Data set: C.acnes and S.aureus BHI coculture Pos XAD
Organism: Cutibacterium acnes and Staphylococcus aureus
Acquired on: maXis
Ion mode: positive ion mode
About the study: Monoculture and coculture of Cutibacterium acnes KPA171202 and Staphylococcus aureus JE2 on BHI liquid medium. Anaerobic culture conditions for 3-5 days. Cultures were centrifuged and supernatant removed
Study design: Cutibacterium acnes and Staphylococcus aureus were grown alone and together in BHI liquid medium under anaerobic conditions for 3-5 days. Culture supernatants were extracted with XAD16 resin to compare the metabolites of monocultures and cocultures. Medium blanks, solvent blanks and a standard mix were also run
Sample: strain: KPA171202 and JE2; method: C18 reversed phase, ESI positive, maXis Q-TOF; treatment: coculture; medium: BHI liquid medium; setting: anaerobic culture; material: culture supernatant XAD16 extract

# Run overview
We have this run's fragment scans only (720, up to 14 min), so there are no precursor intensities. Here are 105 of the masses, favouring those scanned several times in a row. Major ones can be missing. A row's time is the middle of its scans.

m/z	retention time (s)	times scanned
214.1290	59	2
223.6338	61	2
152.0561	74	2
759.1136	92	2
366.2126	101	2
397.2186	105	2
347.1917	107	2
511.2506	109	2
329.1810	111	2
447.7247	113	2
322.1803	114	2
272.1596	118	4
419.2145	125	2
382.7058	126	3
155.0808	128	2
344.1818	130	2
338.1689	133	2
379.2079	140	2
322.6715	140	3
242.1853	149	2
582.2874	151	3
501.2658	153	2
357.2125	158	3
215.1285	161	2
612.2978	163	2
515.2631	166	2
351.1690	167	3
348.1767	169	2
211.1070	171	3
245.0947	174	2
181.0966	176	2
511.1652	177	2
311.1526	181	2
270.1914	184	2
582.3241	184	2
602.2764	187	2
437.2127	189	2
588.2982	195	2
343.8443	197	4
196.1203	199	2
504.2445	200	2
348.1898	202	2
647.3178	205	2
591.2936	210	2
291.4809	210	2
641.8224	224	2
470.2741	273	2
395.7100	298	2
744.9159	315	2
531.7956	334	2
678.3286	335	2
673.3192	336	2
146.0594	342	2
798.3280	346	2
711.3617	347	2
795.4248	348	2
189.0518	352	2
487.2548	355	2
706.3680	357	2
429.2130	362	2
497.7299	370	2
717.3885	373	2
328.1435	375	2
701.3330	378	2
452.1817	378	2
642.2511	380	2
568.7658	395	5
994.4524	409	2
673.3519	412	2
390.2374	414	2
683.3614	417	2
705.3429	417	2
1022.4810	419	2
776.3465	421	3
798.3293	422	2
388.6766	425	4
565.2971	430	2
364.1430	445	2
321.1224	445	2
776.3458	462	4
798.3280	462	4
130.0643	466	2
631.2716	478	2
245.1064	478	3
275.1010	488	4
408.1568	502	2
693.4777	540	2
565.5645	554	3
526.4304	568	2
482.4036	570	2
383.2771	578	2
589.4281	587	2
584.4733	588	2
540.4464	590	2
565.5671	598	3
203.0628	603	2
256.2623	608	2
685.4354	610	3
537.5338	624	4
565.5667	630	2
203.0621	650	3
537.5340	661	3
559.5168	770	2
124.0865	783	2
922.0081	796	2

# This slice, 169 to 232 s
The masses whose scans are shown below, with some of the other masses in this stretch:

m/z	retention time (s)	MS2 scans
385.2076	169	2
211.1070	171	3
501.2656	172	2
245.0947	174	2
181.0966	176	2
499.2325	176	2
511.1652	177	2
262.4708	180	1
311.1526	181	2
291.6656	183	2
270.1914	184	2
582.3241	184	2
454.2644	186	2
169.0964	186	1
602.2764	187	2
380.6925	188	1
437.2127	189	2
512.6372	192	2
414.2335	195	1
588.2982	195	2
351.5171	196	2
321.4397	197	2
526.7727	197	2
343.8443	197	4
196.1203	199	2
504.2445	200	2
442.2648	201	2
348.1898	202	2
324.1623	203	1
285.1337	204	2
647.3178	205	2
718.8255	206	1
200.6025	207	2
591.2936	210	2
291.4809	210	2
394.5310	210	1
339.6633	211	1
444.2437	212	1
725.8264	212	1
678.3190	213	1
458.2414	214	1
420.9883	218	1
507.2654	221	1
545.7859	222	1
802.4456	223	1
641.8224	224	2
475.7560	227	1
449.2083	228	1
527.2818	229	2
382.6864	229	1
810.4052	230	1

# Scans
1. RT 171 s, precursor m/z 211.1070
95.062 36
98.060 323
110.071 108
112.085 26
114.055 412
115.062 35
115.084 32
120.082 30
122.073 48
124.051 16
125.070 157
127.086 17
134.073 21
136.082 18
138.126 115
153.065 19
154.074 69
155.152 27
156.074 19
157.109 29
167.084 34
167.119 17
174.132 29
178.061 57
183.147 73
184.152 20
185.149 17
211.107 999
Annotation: Ion C10H15N2O3+, likely [M+H]+ of C10H14N2O3; structure open. Estimated probability 0.76.
Structure candidates for C10H14N2O3 [M+H]+, most likely first: Cyclic-Pro-hyp, O=C1C2CC(O)CN2C(=O)C2CCCN12: 36%; none of these: 64%
Peak assignments: m/z 211.107 C10H15N2O3+ (precursor); m/z 178.061 C10H10O3+•; m/z 154.074 C7H10N2O2+•; m/z 153.065 C7H9N2O2+ (loss of C3H6O); m/z 127.086 C6H11N2O+ (loss of C4H4O2); m/z 125.070 C6H9N2O+ (loss of C4H6O2); m/z 122.073 C8H10O+•; m/z 114.055 C5H8NO2+ (loss of C5H7NO); m/z 98.060 C5H8NO+ (loss of C5H7NO2)

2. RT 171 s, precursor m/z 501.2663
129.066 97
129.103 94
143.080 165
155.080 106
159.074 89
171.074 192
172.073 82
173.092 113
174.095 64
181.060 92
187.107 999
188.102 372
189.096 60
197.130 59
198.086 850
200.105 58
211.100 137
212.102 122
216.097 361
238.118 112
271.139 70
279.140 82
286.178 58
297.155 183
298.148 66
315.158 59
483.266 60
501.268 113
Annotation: Tentative composition C21H37N6O8+. Estimated probability 0.55.
Peak assignments: m/z 501.268 C21H37N6O8+ (precursor); m/z 286.178 C18H24NO2+; m/z 279.140 C8H19N6O5+; m/z 238.118 C11H16N3O3+; m/z 216.097 C8H14N3O4+; m/z 212.102 C9H14N3O3+; m/z 211.100 C14H13NO+•; m/z 198.086 C8H12N3O3+; m/z 188.102 C7H14N3O3+; m/z 187.107 C8H15N2O3+; m/z 181.060 C8H9N2O3+; m/z 173.092 C7H13N2O3+; m/z 171.074 C5H9N5O2+•; m/z 155.080 C7H11N2O2+; m/z 129.066 C5H9N2O2+

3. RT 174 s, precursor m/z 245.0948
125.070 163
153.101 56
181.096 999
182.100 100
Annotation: [M+H]+ of C10H16N2O3S; a weak lead is Cyclo(L-Pro-OMet), C[S+]([O-])CCC1NC(=O)C2CCCN2C1=O or something close to it. Estimated probability 0.63.
Peak assignments: m/z 181.096 C9H13N2O2+ (loss of CH4OS); m/z 153.101 C8H13N2O+ (loss of C2H4O2S); m/z 125.070 C6H9N2O+ (loss of C4H8O2S)

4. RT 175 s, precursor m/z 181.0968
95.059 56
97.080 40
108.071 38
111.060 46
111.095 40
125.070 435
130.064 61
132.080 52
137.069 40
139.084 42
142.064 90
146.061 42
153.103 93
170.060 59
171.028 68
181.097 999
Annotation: Tentative composition C9H13N2O2+.

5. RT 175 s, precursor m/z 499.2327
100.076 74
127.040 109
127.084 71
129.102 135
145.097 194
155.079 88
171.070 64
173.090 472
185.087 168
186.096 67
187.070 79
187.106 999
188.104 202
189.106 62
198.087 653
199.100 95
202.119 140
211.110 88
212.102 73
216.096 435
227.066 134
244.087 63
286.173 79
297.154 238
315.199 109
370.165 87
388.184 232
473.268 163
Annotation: Low-mass fragments fit 145.097 C6H13N2O2+, 129.102 C6H13N2O+, 100.076 C5H10NO+.

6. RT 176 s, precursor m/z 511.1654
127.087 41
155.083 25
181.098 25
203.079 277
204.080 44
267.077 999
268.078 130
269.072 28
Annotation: Elutes with scan 3, and together they fit one molecule, C10H16N2O3S, as [M+H]+ there and [2M+Na]+ here. The ion is then C20H32N4NaO6S2+.
Peak assignments: m/z 203.079 C9H12N2NaO2+; m/z 127.087 C6H11N2O+

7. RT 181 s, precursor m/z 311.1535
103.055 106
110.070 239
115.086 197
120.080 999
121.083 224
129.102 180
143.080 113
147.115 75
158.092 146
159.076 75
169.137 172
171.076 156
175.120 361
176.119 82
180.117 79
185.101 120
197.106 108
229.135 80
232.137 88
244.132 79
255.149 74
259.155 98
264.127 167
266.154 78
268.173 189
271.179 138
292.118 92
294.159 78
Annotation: Low-mass fragments fit 159.076 C6H11N2O3+, 143.080 C6H11N2O2+, 129.102 C6H13N2O+, 120.080 C8H10N+, 115.086 C5H11N2O+, 103.055 C8H7+. Often a marker: 120.080 (phenylalanine immonium); isomers are possible.

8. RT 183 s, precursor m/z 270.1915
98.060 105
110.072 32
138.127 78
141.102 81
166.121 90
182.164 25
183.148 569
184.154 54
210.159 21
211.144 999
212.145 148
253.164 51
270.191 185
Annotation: [M+H]+ of C12H23N5O2; a weak lead is cyclo(L-Leu-Arg), CC(C)CC1NC(=O)C(CCCNC(=N)N)NC1=O or something close to it. Estimated probability 0.51.
Structure candidates for C12H23N5O2 [M+H]+, most likely first: cyclo(L-Leu-Arg), CC(C)CC1NC(=O)C(CCCNC(=N)N)NC1=O: 36%; CCC(C)C1NC(=O)C(CCCNC(=N)N)NC1=O (in silico): 8%; none of these: 56%
Peak assignments: m/z 270.191 C12H24N5O2+ (precursor); m/z 253.164 C12H21N4O2+ (loss of NH3); m/z 211.144 C11H19N2O2+ (loss of CH5N3); m/z 183.148 C10H19N2O+ (loss of C2H5N3O); m/z 166.121 C10H16NO+ (loss of C2H8N4O); m/z 141.102 C7H13N2O+ (loss of C5H11N3O); m/z 138.127 C9H16N+ (loss of C3H8N4O2); m/z 98.060 C5H8NO+ (loss of C7H16N4O)

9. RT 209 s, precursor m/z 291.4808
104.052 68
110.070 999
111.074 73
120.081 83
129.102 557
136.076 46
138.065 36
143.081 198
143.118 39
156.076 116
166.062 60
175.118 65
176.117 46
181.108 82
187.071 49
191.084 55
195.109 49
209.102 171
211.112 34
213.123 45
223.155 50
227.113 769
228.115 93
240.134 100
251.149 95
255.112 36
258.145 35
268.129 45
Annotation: Not annotated.

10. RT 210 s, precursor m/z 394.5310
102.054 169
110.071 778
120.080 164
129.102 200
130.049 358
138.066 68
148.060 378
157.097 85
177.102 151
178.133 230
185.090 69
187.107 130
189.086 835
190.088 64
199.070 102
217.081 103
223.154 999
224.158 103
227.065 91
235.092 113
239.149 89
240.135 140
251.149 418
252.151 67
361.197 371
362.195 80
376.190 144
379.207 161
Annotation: Low-mass fragments fit 130.049 C5H8NO3+, 120.080 C8H10N+, 102.054 C4H8NO2+. Often a marker: 120.080 (phenylalanine immonium); isomers are possible.

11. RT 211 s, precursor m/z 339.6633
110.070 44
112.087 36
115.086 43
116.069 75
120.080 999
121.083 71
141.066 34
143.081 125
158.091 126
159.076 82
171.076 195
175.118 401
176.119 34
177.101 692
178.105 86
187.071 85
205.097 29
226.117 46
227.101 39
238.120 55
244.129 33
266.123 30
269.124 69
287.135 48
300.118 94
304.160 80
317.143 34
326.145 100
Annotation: Low-mass fragments fit 120.080 C8H10N+, 116.069 C5H10NO2+. Often a marker: 120.080 (phenylalanine immonium); isomers are possible.

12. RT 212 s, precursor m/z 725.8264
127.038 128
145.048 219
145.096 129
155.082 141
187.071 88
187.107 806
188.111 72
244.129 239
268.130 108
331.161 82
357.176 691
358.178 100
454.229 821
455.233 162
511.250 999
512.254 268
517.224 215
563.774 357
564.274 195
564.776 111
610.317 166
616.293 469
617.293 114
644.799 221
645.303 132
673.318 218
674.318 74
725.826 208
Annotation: Precursor loses C6H10O5 to 563.774. Low-mass fragments fit 145.096 C6H13N2O2+.

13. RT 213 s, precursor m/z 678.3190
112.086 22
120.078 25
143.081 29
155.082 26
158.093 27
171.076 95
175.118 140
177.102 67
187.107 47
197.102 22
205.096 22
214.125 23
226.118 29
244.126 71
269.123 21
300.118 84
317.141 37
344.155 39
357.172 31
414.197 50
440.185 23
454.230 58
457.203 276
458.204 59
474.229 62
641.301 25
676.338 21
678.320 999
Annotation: Low-mass fragments fit 143.081 C6H11N2O2+, 112.086 C5H10N3+.

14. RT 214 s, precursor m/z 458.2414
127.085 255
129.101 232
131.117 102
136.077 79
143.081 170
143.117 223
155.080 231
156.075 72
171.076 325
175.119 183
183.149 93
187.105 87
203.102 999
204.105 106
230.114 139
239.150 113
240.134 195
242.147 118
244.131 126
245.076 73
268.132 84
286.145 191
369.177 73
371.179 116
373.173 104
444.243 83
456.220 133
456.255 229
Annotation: Low-mass fragments fit 156.075 C6H10N3O2+, 143.081 C6H11N2O2+.

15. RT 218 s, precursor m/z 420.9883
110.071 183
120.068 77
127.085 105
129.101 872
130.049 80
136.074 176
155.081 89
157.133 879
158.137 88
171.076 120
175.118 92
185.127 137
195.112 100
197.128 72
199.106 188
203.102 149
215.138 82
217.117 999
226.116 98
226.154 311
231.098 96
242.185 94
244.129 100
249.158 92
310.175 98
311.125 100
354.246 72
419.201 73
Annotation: Low-mass fragments fit 171.076 C7H11N2O3+, 130.049 C5H8NO3+.

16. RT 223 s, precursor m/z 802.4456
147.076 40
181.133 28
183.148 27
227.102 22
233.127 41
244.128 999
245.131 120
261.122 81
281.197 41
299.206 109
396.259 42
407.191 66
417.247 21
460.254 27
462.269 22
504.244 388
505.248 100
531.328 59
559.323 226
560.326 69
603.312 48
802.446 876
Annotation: [M+H]+ of C38H59N9O10; a weak lead is CC(NC(=O)C(N)CCCCN)C(=O)NC(C(=O)N1CCCC1C(=O)NC(Cc1ccc(O)cc1)C(=O)N1CCCC1C(=O)NC(CCC(N)=O)C(=O)O)C(C)C or something close to it. Estimated probability 0.52.
Peak assignments: m/z 802.446 C38H60N9O10+ (precursor); m/z 504.244 C24H34N5O7+; m/z 299.206 C14H27N4O3+; m/z 281.197 C14H25N4O2+; m/z 261.122 C14H17N2O3+; m/z 233.127 C13H17N2O2+

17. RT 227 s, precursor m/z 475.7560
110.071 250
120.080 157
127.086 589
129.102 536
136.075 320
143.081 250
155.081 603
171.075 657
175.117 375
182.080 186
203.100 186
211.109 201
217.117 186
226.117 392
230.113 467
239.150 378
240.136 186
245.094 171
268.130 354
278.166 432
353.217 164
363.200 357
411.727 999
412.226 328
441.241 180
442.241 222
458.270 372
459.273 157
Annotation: Low-mass fragments fit 171.075 C7H11N2O3+, 143.081 C6H11N2O2+, 120.080 C8H10N+. Often a marker: 120.080 (phenylalanine immonium); isomers are possible.

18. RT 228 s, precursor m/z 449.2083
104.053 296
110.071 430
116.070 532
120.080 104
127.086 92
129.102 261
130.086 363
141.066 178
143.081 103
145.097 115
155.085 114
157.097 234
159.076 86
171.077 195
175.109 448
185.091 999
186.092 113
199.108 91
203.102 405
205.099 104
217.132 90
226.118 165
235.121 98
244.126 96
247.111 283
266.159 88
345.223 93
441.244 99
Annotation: [M+H]+ of C18H32N4O7S; a weak lead is CSCCC(NC(=O)C(NC(=O)C(N)C(C)O)C(C)O)C(=O)N1CCCC1C(=O)O or something close to it. Estimated probability 0.62.
Peak assignments: m/z 266.159 C11H24NO6+ (loss of C7H9N3OS); m/z 247.111 C10H19N2O3S+; m/z 226.118 C10H16N3O3+; m/z 217.132 C13H17N2O+; m/z 205.099 C8H17N2O2S+; m/z 203.102 C8H15N2O4+; m/z 199.108 C9H15N2O3+; m/z 185.091 C8H13N2O3+; m/z 175.109 C10H13N3+•; m/z 171.077 C7H11N2O3+; m/z 159.076 C6H11N2O3+; m/z 157.097 C7H13N2O2+; m/z 155.085 C12H11+; m/z 145.097 C6H13N2O2+; m/z 143.081 C6H11N2O2+; m/z 141.066 C6H9N2O2+; m/z 130.086 C6H12NO2+; m/z 129.102 C6H13N2O+; m/z 127.086 C6H11N2O+; m/z 120.080 C8H10N+; m/z 116.070 C5H10NO2+; m/z 110.071 C5H8N3+; m/z 104.053 C4H10NS+

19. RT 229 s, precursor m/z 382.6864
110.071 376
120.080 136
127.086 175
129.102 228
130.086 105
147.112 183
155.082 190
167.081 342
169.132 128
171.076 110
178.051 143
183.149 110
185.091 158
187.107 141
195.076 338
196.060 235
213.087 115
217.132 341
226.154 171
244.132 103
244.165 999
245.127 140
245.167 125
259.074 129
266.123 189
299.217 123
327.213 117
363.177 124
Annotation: Low-mass fragments fit 147.112 C6H15N2O2+, 129.102 C6H13N2O+, 120.080 C8H10N+.

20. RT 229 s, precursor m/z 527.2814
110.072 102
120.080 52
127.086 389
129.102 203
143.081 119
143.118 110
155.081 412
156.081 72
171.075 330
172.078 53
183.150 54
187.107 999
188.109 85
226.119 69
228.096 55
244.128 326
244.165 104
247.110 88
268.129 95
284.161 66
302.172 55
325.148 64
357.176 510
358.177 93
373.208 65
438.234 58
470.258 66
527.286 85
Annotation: Ion C23H39N6O8+, likely [M+H]+ of C23H38N6O8; structure open. Estimated probability 0.76.
Peak assignments: m/z 527.286 C23H39N6O8+ (precursor); m/z 470.258 C21H36N5O7+ (loss of C2H3NO); m/z 438.234 C20H32N5O6+ (loss of C3H7NO2); m/z 357.176 C15H25N4O6+ (loss of C8H14N2O2); m/z 325.148 C14H21N4O5+; m/z 284.161 C13H22N3O4+; m/z 268.129 C12H18N3O4+; m/z 244.165 C11H22N3O3+; m/z 244.128 C10H18N3O4+; m/z 226.119 C10H16N3O3+; m/z 187.107 C8H15N2O3+; m/z 156.081 C11H10N+; m/z 155.081 C7H11N2O2+; m/z 143.118 C7H15N2O+; m/z 143.081 C6H11N2O2+; m/z 129.102 C6H13N2O+; m/z 127.086 C6H11N2O+; m/z 120.080 C8H10N+; m/z 110.072 C5H8N3+

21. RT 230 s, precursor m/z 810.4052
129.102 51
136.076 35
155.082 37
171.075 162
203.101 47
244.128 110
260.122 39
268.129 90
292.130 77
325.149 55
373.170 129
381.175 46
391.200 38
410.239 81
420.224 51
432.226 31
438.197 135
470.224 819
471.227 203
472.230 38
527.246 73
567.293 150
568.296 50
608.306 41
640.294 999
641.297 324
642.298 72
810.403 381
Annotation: Low-mass fragments fit 171.075 C7H11N2O3+, 129.102 C6H13N2O+.

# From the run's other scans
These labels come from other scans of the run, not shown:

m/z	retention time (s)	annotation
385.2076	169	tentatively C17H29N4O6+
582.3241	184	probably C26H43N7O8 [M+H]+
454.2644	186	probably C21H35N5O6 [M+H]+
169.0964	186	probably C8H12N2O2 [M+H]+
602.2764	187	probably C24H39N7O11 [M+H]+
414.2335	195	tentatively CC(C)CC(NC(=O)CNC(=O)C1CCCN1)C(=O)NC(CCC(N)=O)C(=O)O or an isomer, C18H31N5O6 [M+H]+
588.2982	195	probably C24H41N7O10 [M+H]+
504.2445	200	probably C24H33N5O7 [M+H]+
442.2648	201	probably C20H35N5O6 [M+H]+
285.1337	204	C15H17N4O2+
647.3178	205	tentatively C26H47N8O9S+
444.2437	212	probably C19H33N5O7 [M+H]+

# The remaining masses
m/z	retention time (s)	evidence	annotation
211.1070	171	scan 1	probably C10H14N2O3 [M+H]+
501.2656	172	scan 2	tentatively C21H37N6O8+
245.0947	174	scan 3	tentatively Cyclo(L-Pro-OMet) or an isomer, C10H16N2O3S [M+H]+
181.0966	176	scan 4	tentatively C9H13N2O2+
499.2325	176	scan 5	no label
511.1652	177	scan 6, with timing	probably [2M+Na]+ of the molecule that gives 245.0947 (tentatively Cyclo(L-Pro-OMet) or an isomer)
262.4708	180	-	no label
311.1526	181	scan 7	no label
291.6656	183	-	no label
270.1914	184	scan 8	tentatively cyclo(L-Leu-Arg) or an isomer, C12H23N5O2 [M+H]+
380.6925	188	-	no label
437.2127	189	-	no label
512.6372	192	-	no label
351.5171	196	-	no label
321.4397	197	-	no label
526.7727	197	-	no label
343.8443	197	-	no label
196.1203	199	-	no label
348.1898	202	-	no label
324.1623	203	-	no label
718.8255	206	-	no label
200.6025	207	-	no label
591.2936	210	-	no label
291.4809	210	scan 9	no label
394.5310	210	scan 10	no label
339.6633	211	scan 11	no label
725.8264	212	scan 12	no label
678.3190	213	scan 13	no label
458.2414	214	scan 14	no label
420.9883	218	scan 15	no label
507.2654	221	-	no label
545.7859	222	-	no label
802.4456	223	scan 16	tentatively CC(NC(=O)C(N)CCCCN)C(=O)NC(C(=O)N1CCCC1C(=O)NC(Cc1ccc(O)cc1)C(=O)N1CCCC1C(=O)NC(CCC(N)=O)C(=O)O)C(C)C or an isomer, C38H59N9O10 [M+H]+
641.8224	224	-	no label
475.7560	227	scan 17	no label
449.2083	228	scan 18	tentatively CSCCC(NC(=O)C(NC(=O)C(N)C(C)O)C(C)O)C(=O)N1CCCC1C(=O)O or an isomer, C18H32N4O7S [M+H]+
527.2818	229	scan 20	probably C23H38N6O8 [M+H]+
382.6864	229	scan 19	no label
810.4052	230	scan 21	no label

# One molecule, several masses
- At 174 s, 2 masses probably come from one molecule, tentatively Cyclo(L-Pro-OMet) or an isomer (C10H16N2O3S): 245.0947 [M+H]+ and 511.1652 [2M+Na]+.